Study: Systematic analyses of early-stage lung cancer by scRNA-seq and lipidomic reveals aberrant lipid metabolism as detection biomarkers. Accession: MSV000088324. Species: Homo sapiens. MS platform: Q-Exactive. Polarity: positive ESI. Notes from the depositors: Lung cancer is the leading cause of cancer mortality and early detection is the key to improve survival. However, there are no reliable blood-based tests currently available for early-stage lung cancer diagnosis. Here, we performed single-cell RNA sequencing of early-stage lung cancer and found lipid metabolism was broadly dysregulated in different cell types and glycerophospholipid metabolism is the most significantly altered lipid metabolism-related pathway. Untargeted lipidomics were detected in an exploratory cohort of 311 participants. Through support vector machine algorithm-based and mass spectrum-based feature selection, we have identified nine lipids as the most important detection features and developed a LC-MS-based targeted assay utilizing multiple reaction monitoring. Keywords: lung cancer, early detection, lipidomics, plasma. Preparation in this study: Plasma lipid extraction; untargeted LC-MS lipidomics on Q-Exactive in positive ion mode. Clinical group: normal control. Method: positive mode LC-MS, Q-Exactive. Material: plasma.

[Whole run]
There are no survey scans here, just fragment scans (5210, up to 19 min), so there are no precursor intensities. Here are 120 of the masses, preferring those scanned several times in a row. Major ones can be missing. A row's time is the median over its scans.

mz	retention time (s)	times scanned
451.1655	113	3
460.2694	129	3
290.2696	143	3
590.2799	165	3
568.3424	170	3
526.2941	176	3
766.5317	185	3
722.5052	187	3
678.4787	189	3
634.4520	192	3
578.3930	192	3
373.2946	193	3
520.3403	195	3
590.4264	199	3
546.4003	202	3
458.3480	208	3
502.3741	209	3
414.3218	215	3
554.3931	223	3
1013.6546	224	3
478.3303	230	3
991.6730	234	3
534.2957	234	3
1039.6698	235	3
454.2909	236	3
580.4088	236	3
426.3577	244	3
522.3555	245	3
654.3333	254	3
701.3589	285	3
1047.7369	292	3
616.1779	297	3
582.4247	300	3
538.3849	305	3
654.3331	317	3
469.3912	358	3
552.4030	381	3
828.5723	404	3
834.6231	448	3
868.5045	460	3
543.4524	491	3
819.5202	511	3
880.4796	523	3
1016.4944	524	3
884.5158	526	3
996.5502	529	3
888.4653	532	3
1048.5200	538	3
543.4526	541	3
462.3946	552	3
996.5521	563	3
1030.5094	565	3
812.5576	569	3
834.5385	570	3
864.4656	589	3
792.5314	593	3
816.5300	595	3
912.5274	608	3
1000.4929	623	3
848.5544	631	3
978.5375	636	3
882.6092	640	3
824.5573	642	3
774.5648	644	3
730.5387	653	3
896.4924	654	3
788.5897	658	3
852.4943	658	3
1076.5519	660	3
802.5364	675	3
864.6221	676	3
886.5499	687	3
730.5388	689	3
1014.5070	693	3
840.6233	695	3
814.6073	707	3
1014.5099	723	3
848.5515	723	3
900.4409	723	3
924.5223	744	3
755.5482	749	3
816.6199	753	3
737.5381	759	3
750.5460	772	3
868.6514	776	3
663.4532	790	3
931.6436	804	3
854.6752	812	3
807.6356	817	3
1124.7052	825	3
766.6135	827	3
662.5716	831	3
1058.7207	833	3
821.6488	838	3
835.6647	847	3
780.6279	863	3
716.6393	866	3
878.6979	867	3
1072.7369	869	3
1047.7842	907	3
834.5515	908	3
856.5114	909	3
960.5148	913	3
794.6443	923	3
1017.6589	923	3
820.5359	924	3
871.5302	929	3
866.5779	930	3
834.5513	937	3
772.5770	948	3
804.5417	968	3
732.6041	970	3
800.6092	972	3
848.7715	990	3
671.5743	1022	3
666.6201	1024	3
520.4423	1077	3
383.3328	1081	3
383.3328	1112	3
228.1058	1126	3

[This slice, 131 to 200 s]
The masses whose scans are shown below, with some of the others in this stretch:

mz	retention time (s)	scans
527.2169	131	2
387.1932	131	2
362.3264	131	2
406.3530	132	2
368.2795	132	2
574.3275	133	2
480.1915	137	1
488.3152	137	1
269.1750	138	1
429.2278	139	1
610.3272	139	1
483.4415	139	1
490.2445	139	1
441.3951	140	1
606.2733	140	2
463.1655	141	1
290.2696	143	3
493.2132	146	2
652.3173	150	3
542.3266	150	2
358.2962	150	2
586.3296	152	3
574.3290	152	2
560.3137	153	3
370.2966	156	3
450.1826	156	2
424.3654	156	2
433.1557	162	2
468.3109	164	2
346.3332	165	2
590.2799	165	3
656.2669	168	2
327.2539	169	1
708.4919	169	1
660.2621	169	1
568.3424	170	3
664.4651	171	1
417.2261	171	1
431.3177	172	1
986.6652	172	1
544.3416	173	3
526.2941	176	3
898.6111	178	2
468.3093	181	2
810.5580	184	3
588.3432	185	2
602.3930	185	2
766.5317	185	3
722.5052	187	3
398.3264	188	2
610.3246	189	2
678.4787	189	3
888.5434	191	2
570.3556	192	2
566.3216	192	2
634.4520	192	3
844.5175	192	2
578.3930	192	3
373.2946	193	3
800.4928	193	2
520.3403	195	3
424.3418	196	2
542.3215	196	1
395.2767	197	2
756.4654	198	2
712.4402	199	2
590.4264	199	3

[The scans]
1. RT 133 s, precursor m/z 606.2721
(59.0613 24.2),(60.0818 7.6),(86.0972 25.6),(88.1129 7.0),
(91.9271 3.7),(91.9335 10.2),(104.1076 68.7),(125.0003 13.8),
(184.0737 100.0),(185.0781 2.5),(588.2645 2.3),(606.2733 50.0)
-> Fragments with one fitting formula: 104.1076 C5H14NO+, 88.1129 C5H14N+, 86.0972 C5H12N+, 60.0818 C3H10N+, 59.0613 C2H7N2+. Commonly read as 104.1076 (choline), though other structures fit. Ranked ion formulas (unconfirmed): C35H36N5O5+ 0.15.

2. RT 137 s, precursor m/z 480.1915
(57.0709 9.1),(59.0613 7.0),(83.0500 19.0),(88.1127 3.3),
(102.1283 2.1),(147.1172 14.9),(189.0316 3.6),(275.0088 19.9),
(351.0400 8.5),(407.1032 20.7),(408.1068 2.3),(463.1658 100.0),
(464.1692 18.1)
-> Ion formula probably C20H36NO8P2+.
Fragment ions:
57.0709 = C4H9+
83.0500 = C5H7O+
147.1172 = C11H15+
275.0088 = C6H13O8P2+
351.0400 = C12H17O8P2+
407.1032 = C16H25O8P2+ loss of C4H11N
463.1658 = C20H33O8P2+ loss of NH3
Chance of each structure for C20H32O8P2 [M+NH4]+:
COP1(=O)OCC2(CO1)COP(=O)(Oc1ccc(C(C)(C)C)cc1C(C)(C)C)OC2 (in silico): 0.11
not listed: 0.89

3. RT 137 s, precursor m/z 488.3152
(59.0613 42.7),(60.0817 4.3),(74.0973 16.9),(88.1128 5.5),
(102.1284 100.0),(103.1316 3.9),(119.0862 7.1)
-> Fragments with one fitting formula: 119.0862 C9H11+, 102.1284 C6H16N+, 88.1128 C5H14N+, 74.0973 C4H12N+, 59.0613 C2H7N2+.

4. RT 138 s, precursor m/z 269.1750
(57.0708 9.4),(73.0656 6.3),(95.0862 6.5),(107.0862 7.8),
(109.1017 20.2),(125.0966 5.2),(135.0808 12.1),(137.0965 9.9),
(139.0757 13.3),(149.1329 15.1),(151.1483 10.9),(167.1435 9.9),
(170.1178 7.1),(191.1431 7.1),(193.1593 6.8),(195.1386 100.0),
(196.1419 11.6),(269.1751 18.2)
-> C15H25O4+; most likely C15H24O4 as [M+H]+. No structure assigned.
Fragment ions:
57.0708 = C4H9+
73.0656 = C4H9O+
95.0862 = C7H11+
107.0862 = C8H11+
109.1017 = C8H13+
125.0966 = C8H13O+
135.0808 = C9H11O+
137.0965 = C9H13O+
139.0757 = C8H11O2+
149.1329 = C11H17+
151.1483 = C11H19+
167.1435 = C11H19O+
191.1431 = C13H19O+ loss of C2H6O3
193.1593 = C13H21O+ loss of C2H4O3
195.1386 = C12H19O2+ loss of C3H6O2
269.1751 = precursor

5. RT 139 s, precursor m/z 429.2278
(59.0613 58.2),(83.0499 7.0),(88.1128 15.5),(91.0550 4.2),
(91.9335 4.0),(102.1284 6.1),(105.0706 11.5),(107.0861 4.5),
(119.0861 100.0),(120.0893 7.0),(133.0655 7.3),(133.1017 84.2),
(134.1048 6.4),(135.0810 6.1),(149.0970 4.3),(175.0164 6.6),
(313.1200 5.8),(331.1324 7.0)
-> C25H33O6+; most likely C25H32O6 as [M+H]+. No structure assigned. This scan alone may not settle the call.
Fragment ions:
83.0499 = C5H7O+
91.0550 = C7H7+
105.0706 = C8H9+
107.0861 = C8H11+
119.0861 = C9H11+
133.0655 = C9H9O+
133.1017 = C10H13+
135.0810 = C9H11O+
149.0970 = C10H13O+
331.1324 = C22H19O3+

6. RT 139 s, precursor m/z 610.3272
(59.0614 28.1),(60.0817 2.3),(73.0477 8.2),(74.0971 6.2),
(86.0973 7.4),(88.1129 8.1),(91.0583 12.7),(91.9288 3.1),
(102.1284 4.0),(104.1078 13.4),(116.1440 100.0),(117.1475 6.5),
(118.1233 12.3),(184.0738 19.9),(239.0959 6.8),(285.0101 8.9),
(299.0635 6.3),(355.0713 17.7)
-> Fragments with one fitting formula: 118.1233 C6H16NO+, 116.1440 C7H18N+, 104.1078 C5H14NO+, 88.1129 C5H14N+, 86.0973 C5H12N+, 74.0971 C4H12N+, 59.0614 C2H7N2+.

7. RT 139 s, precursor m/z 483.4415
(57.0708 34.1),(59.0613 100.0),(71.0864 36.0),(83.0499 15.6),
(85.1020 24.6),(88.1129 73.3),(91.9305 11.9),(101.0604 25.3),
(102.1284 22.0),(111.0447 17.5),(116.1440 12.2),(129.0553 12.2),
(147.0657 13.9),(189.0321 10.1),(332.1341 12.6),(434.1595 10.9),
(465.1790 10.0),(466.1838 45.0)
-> C30H59O4+; most likely C30H58O4 as [M+H]+. No structure assigned. Some main peaks are unassigned, so the spectrum may be mixed.

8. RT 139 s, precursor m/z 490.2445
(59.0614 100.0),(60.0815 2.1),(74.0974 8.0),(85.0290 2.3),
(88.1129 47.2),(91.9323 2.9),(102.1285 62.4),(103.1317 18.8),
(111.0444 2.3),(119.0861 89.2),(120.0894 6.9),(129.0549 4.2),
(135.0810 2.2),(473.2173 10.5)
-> Losses from the precursor: NH3 to 473.2173. Fragments with one fitting formula: 119.0861 C9H11+, 102.1285 C6H16N+, 88.1129 C5H14N+, 74.0974 C4H12N+, 59.0614 C2H7N2+. Ranked ion formulas (unconfirmed): C27H32N5O4+ 0.14.

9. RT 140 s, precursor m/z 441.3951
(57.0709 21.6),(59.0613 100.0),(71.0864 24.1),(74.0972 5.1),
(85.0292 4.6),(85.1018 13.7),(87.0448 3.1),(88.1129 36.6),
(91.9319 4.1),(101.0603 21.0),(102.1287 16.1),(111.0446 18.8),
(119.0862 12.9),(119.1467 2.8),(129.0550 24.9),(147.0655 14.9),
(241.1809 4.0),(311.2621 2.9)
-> C27H53O4+; most likely C27H52O4 as [M+H]+. No structure assigned. Some main peaks are unassigned, so the spectrum may be mixed.

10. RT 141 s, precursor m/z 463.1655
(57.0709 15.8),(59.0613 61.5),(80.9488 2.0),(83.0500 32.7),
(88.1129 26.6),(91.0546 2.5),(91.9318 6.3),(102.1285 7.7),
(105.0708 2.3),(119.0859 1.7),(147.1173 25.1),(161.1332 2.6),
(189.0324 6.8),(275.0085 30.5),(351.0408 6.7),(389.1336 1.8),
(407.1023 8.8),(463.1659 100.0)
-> Ion formula probably C20H33O8P2+. This scan alone may not settle the call.
Fragment ions:
57.0709 = C4H9+
83.0500 = C5H7O+
91.0546 = C7H7+
147.1173 = C11H15+
161.1332 = C12H17+
189.0324 = C7H10O4P+
275.0085 = C6H13O8P2+
351.0408 = C12H17O8P2+
407.1023 = C16H25O8P2+ loss of C4H8
463.1659 = precursor
Chance of each structure for C20H32O8P2 [M+H]+:
COP1(=O)OCC2(CO1)COP(=O)(Oc1ccc(C(C)(C)C)cc1C(C)(C)C)OC2 (in silico): 0.10
not listed: 0.90

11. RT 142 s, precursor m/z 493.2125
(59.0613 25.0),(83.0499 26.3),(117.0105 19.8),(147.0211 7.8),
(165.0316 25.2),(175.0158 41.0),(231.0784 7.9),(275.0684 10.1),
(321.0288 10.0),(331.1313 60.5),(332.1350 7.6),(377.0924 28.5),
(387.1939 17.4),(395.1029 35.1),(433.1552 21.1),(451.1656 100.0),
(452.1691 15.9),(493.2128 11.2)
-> Ion formula probably C22H39O8P2+. This ion alone may not settle the call.
Fragment ions:
83.0499 = C5H7O+
147.0211 = C5H8O3P+
165.0316 = C5H10O4P+
175.0158 = C6H8O4P+
231.0784 = C10H16O4P+
321.0288 = C11H15O7P2+
377.0924 = C15H23O7P2+
395.1029 = C15H25O8P2+ loss of C7H14
433.1552 = C19H31O7P2+ loss of C3H8O
451.1656 = C19H33O8P2+ loss of C3H6
493.2128 = precursor

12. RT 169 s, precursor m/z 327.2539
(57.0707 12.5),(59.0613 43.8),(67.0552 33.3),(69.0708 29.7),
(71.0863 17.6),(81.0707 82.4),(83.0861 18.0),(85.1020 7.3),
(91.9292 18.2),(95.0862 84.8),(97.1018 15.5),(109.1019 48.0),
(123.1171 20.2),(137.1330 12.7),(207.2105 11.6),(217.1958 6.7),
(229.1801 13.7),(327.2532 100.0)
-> C19H35O4+; most likely C19H34O4 as [M+H]+. No structure assigned.
Fragment ions:
57.0707 = C4H9+
67.0552 = C5H7+
69.0708 = C5H9+
71.0863 = C5H11+
81.0707 = C6H9+
83.0861 = C6H11+
85.1020 = C6H13+
95.0862 = C7H11+
97.1018 = C7H13+
109.1019 = C8H13+
123.1171 = C9H15+
137.1330 = C10H17+
207.2105 = C15H27+
217.1958 = C16H25+
229.1801 = C13H25O3+ loss of C6H10O
327.2532 = precursor

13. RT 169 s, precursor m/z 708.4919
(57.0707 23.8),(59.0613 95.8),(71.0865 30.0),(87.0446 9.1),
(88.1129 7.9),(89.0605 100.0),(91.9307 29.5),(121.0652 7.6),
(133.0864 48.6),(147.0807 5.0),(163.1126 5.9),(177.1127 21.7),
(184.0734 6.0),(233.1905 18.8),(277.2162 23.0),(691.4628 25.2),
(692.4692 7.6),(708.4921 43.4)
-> Ion formula probably C36H70NO12+.
Fragment ions:
57.0707 = C4H9+
71.0865 = C5H11+
87.0446 = C4H7O2+
89.0605 = C4H9O2+
121.0652 = C8H9O+
133.0864 = C6H13O3+
147.0807 = C10H11O+
163.1126 = C11H15O+
177.1127 = C8H17O4+
233.1905 = C16H25O+
277.2162 = C18H29O2+
691.4628 = C36H67O12+ loss of NH3
708.4921 = precursor
Chance of each structure for C36H66O12 [M+NH4]+:
Octoxynol-11, CC(C)(C)CC(C)(C)c1ccc(OCCOCCOCCOCCOCCOCCOCCOCCOCCOCCOCCO)cc1: 0.44
CCCCCCCCc1ccc(OCCOCCOCCOCCOCCOCCOCCOCCOCCOCCOCCO)cc1: 0.04
not listed: 0.52

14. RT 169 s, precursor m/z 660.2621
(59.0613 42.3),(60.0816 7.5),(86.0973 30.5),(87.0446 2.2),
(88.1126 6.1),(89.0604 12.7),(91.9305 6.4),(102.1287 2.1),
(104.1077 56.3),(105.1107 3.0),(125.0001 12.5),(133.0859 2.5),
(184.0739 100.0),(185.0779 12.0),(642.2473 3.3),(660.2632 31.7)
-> Fragments with one fitting formula: 104.1077 C5H14NO+, 89.0604 C4H9O2+, 88.1126 C5H14N+, 86.0973 C5H12N+, 60.0816 C3H10N+, 59.0613 C2H7N2+. Commonly read as 104.1077 (choline), though other structures fit.

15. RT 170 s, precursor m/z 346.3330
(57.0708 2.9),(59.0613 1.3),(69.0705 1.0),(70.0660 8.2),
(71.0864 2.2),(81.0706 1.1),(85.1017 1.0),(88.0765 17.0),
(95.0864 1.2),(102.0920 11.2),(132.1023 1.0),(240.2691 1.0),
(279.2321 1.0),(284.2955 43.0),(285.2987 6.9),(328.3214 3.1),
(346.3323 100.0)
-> [M+H]+ of C20H43NO3; a weak lead is 2-[2-(2-hydroxyethoxy)ethyl-tetradecylamino]ethanol, CCCCCCCCCCCCCCN(CCO)CCOCCO or something close to it.
Fragment ions:
57.0708 = C4H9+
70.0660 = C4H8N+
71.0864 = C5H11+
88.0765 = C4H10NO+
102.0920 = C5H12NO+
284.2955 = C18H38NO+ loss of C2H6O2
328.3214 = C20H42NO2+ loss of H2O
346.3323 = precursor

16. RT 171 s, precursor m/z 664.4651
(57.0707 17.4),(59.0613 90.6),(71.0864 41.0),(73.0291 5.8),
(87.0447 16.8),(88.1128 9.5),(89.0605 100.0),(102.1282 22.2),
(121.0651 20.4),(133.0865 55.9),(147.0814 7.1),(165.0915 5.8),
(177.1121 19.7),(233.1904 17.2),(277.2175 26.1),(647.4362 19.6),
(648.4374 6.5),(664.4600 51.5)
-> Fragments with one fitting formula: 102.1282 C6H16N+, 89.0605 C4H9O2+, 88.1128 C5H14N+, 87.0447 C4H7O2+, 73.0291 C3H5O2+, 71.0864 C5H11+, 59.0613 C2H7N2+, 57.0707 C4H9+. Commonly read as 89.0605 (polyethylene glycol unit), though other structures fit. Ranked ion formulas (unconfirmed): C35H62N5O7+ 0.20.

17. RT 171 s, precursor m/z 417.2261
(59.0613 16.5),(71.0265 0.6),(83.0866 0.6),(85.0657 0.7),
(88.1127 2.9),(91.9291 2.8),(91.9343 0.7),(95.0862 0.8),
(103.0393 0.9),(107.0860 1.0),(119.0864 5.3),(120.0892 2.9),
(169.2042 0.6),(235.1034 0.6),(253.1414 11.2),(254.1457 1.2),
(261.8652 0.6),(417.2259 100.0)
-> Ion formula probably C24H33O6+. This scan alone may not settle the call.

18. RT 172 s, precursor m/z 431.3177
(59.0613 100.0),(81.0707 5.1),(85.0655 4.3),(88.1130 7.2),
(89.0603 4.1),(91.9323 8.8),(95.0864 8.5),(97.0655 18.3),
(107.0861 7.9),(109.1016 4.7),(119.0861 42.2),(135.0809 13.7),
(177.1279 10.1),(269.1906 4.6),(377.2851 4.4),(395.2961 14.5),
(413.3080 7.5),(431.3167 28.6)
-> Ion formula probably C27H43O4+.

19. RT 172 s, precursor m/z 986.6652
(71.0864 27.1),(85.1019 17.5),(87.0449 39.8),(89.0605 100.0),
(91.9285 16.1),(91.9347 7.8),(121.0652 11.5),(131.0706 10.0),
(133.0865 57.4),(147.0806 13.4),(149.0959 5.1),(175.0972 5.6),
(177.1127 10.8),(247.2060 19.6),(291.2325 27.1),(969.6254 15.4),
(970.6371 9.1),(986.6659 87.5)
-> [M+NH4]+ of C49H92O18; a weak lead is CCCCCCCCCc1ccc(OCCOCCOCCOCCOCCOCCOCCOCCOCCOCCOCCOCCOCCOCCOCCOCCOCCO)cc1 or something close to it. Class: Phenol ethers.
Fragment ions:
71.0864 = C5H11+
85.1019 = C6H13+
87.0449 = C4H7O2+
89.0605 = C4H9O2+
121.0652 = C8H9O+
131.0706 = C6H11O3+
133.0865 = C6H13O3+
147.0806 = C10H11O+
149.0959 = C10H13O+
175.0972 = C8H15O4+
177.1127 = C8H17O4+
247.2060 = C17H27O+
291.2325 = C19H31O2+
970.6371 = C48H92NO18+ loss of CH4
986.6659 = precursor
Chance of each structure for C49H92O18 [M+NH4]+:
CCCCCCCCCc1ccc(OCCOCCOCCOCCOCCOCCOCCOCCOCCOCCOCCOCCOCCOCCOCCOCCOCCO)cc1: 0.37
CCCCCCC(C)(C)c1ccc(OCCOCCOCCOCCOCCOCCOCCOCCOCCOCCOCCOCCOCCOCCOCCOCCOCCO)cc1: 0.08
CCCCCC(C)(CC)c1ccc(OCCOCCOCCOCCOCCOCCOCCOCCOCCOCCOCCOCCOCCOCCOCCOCCOCCO)cc1: 0.07
not listed: 0.48

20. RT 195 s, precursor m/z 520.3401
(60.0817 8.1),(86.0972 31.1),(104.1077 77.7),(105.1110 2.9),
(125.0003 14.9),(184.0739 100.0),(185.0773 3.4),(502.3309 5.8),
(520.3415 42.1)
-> Lipid: LPC 18:2 (C26H50NO7P, [M+H]+). The chain is known only by its carbons and double bonds.
Fragment ions:
60.0817 = C3H10N+
86.0972 = C5H12N+
104.1077 = C5H14NO+
125.0003 = C2H6O4P+
502.3309 = C26H49NO6P+ loss of H2O
520.3415 = precursor

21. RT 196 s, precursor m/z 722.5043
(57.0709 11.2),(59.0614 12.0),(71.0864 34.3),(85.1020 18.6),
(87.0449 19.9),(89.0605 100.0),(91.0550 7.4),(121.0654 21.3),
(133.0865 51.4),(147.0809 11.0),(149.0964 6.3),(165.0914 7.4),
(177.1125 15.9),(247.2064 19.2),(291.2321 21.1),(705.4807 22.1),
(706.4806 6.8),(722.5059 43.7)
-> [M+NH4]+ of C37H68O12; a weak lead is CCCCCCCCCc1ccc(OCCOCCOCCOCCOCCOCCOCCOCCOCCOCCOCCO)cc1 or something close to it.
Fragment ions:
57.0709 = C4H9+
71.0864 = C5H11+
85.1020 = C6H13+
87.0449 = C4H7O2+
89.0605 = C4H9O2+
91.0550 = C7H7+
121.0654 = C8H9O+
133.0865 = C6H13O3+
147.0809 = C10H11O+
149.0964 = C10H13O+
165.0914 = C10H13O2+
177.1125 = C8H17O4+
247.2064 = C17H27O+
291.2321 = C19H31O2+
705.4807 = C37H69O12+ loss of NH3
706.4806 = C36H68NO12+ loss of CH4
722.5059 = precursor
Chance of each structure for C37H68O12 [M+NH4]+:
CCCCCCCCCc1ccc(OCCOCCOCCOCCOCCOCCOCCOCCOCCOCCOCCO)cc1: 0.37
CCCCCCC(C)(C)c1ccc(OCCOCCOCCOCCOCCOCCOCCOCCOCCOCCOCCO)cc1: 0.11
CCC(C)CCC(CC)c1ccc(OCCOCCOCCOCCOCCOCCOCCOCCOCCOCCOCCO)cc1: 0.06
not listed: 0.46

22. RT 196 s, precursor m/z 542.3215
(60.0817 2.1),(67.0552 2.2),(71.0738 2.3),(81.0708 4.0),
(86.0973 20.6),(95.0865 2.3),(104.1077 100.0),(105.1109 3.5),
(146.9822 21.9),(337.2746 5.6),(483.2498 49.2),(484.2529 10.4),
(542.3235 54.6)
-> Appears at about the same time as scan 20, and together they fit one molecule, C26H50NO7P, as [M+H]+ there and [M+Na]+ here. That would make the ion C26H50NNaO7P+.
Fragment ions:
86.0973 = C5H12N+
104.1077 = C5H14NO+
146.9822 = C2H5NaO4P+
483.2498 = C23H41NaO7P+ loss of C3H9N
542.3235 = precursor

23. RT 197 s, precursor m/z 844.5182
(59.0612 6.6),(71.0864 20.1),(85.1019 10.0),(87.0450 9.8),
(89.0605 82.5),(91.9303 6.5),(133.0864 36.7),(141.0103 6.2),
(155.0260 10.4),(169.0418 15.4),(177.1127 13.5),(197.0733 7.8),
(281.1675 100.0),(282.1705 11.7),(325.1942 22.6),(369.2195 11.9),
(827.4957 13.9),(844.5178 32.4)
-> Losses from the precursor: NH3 to 827.4957. Fragments with one fitting formula: 89.0605 C4H9O2+, 87.0450 C4H7O2+, 85.1019 C6H13+, 71.0864 C5H11+, 59.0612 C2H7N2+. Commonly read as 89.0605 (polyethylene glycol unit), though other structures fit.

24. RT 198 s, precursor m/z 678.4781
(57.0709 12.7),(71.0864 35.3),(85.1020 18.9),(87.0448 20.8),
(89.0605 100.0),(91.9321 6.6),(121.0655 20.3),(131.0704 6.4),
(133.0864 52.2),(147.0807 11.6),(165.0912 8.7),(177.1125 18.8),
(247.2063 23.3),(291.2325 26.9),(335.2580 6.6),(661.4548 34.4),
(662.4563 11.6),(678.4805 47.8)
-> C35H68NO11+; most likely C35H64O11 as [M+NH4]+. No structure assigned. Class: Phenol ethers.
Fragment ions:
57.0709 = C4H9+
71.0864 = C5H11+
85.1020 = C6H13+
87.0448 = C4H7O2+
89.0605 = C4H9O2+
121.0655 = C8H9O+
131.0704 = C6H11O3+
133.0864 = C6H13O3+
147.0807 = C10H11O+
165.0912 = C10H13O2+
177.1125 = C8H17O4+
247.2063 = C17H27O+
291.2325 = C19H31O2+
335.2580 = C21H35O3+
661.4548 = C35H65O11+ loss of NH3
678.4805 = precursor
Chance of each structure for C35H64O11 [M+NH4]+:
CCCCCCCCCc1ccc(OCCOCCOCCOCCOCCOCCOCCOCCOCCOCCO)cc1: 0.29
CCCCCCC(C)(C)c1ccc(OCCOCCOCCOCCOCCOCCOCCOCCOCCOCCO)cc1: 0.14
CC(C)C(C)CC(C)(C)c1ccc(OCCOCCOCCOCCOCCOCCOCCOCCOCCOCCO)cc1: 0.06
CC(C)CCCCCCc1ccc(OCCOCCOCCOCCOCCOCCOCCOCCOCCOCCO)cc1: 0.03
not listed: 0.48

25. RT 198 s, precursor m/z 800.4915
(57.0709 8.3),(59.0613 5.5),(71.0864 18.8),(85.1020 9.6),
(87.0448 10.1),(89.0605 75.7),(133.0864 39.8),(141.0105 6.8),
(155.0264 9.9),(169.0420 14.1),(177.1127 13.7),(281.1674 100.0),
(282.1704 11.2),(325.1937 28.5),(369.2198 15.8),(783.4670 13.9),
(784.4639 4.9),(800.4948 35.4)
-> Losses from the precursor: NH3 to 783.4670. Fragments with one fitting formula: 89.0605 C4H9O2+, 87.0448 C4H7O2+, 85.1020 C6H13+, 71.0864 C5H11+, 59.0613 C2H7N2+, 57.0709 C4H9+. Commonly read as 89.0605 (polyethylene glycol unit), though other structures fit.

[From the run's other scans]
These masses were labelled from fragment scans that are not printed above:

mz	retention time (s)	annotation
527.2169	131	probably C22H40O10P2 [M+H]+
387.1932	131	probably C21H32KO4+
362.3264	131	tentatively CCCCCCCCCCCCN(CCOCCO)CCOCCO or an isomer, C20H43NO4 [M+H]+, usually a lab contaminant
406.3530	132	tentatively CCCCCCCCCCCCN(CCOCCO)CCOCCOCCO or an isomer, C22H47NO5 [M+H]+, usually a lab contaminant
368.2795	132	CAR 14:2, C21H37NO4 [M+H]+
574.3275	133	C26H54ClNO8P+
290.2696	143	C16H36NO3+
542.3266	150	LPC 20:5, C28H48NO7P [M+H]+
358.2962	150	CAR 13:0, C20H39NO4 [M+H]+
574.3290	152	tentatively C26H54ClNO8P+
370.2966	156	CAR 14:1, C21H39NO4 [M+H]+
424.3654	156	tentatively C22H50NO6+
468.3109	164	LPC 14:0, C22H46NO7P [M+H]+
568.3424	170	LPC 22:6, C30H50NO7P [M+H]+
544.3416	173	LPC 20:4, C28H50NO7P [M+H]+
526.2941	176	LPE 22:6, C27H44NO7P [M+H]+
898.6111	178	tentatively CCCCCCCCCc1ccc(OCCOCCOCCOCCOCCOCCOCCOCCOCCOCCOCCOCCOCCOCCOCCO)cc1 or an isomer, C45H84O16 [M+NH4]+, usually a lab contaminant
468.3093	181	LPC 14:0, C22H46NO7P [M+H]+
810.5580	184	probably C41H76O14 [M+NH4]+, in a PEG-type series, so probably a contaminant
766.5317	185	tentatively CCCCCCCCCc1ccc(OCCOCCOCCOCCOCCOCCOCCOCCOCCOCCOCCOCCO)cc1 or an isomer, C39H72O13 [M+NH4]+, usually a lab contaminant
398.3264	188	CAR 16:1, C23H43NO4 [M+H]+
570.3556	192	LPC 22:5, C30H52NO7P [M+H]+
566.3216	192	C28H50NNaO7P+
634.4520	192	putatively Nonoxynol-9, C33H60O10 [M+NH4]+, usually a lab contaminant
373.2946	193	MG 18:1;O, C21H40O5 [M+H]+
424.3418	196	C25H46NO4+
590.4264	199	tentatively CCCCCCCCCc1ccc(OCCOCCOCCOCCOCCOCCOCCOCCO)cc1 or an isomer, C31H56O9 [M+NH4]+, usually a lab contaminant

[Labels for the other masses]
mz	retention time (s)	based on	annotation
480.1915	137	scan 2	tentatively C20H36NO8P2+
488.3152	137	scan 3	not assigned
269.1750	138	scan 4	probably C15H24O4 [M+H]+
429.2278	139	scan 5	probably C25H32O6 [M+H]+
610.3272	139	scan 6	not assigned
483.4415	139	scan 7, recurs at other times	probably C30H58O4 [M+H]+ (the spectrum may be mixed) (perhaps background, or a peak's tail)
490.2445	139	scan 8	not assigned
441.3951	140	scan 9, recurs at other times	probably C27H52O4 [M+H]+ (the spectrum may be mixed) (perhaps background, or a peak's tail)
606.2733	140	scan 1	not assigned
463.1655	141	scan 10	tentatively C20H33O8P2+
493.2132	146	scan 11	tentatively C22H39O8P2+
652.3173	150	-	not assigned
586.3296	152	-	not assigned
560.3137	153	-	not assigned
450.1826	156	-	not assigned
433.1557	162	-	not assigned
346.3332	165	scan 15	tentatively 2-[2-(2-hydroxyethoxy)ethyl-tetradecylamino]ethanol or an isomer, C20H43NO3 [M+H]+, usually a lab contaminant
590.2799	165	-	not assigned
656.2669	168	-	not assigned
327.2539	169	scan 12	probably C19H34O4 [M+H]+
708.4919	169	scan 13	tentatively C36H70NO12+
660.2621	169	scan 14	not assigned
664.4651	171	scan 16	not assigned
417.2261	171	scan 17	tentatively C24H33O6+
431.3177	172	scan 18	tentatively C27H43O4+
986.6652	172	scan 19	tentatively CCCCCCCCCc1ccc(OCCOCCOCCOCCOCCOCCOCCOCCOCCOCCOCCOCCOCCOCCOCCOCCOCCO)cc1 or an isomer, C49H92O18 [M+NH4]+, usually a lab contaminant
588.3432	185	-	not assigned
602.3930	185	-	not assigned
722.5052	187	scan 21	tentatively CCCCCCCCCc1ccc(OCCOCCOCCOCCOCCOCCOCCOCCOCCOCCOCCO)cc1 or an isomer, C37H68O12 [M+NH4]+, usually a lab contaminant
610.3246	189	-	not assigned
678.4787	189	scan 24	probably C35H64O11 [M+NH4]+, in a PEG-type series, so probably a contaminant
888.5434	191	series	likely a PEG-type polymer or detergent, in a series with steps of C2H4O
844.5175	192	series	likely a PEG-type polymer or detergent, in a series with steps of C2H4O
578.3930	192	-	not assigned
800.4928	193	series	likely a PEG-type polymer or detergent, in a series with steps of C2H4O
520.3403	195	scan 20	LPC 18:2, C26H50NO7P [M+H]+
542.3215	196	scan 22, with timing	probably [M+Na]+ of the molecule that gives 520.3403 (LPC 18:2)
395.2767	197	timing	probably [M+Na]+ of the molecule that gives 373.2946 (MG 18:1;O)
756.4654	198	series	likely a PEG-type polymer or detergent, in a series with steps of C2H4O
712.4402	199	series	likely a PEG-type polymer or detergent, in a series with steps of C2H4O

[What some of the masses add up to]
- At 193 s, 2 masses probably come from one molecule, MG 18:1;O (C21H40O5): 373.2946 [M+H]+ and 395.2767 [M+Na]+.
- At 195 s, 2 masses probably come from one molecule, LPC 18:2 (C26H50NO7P): 520.3403 [M+H]+ and 542.3215 [M+Na]+.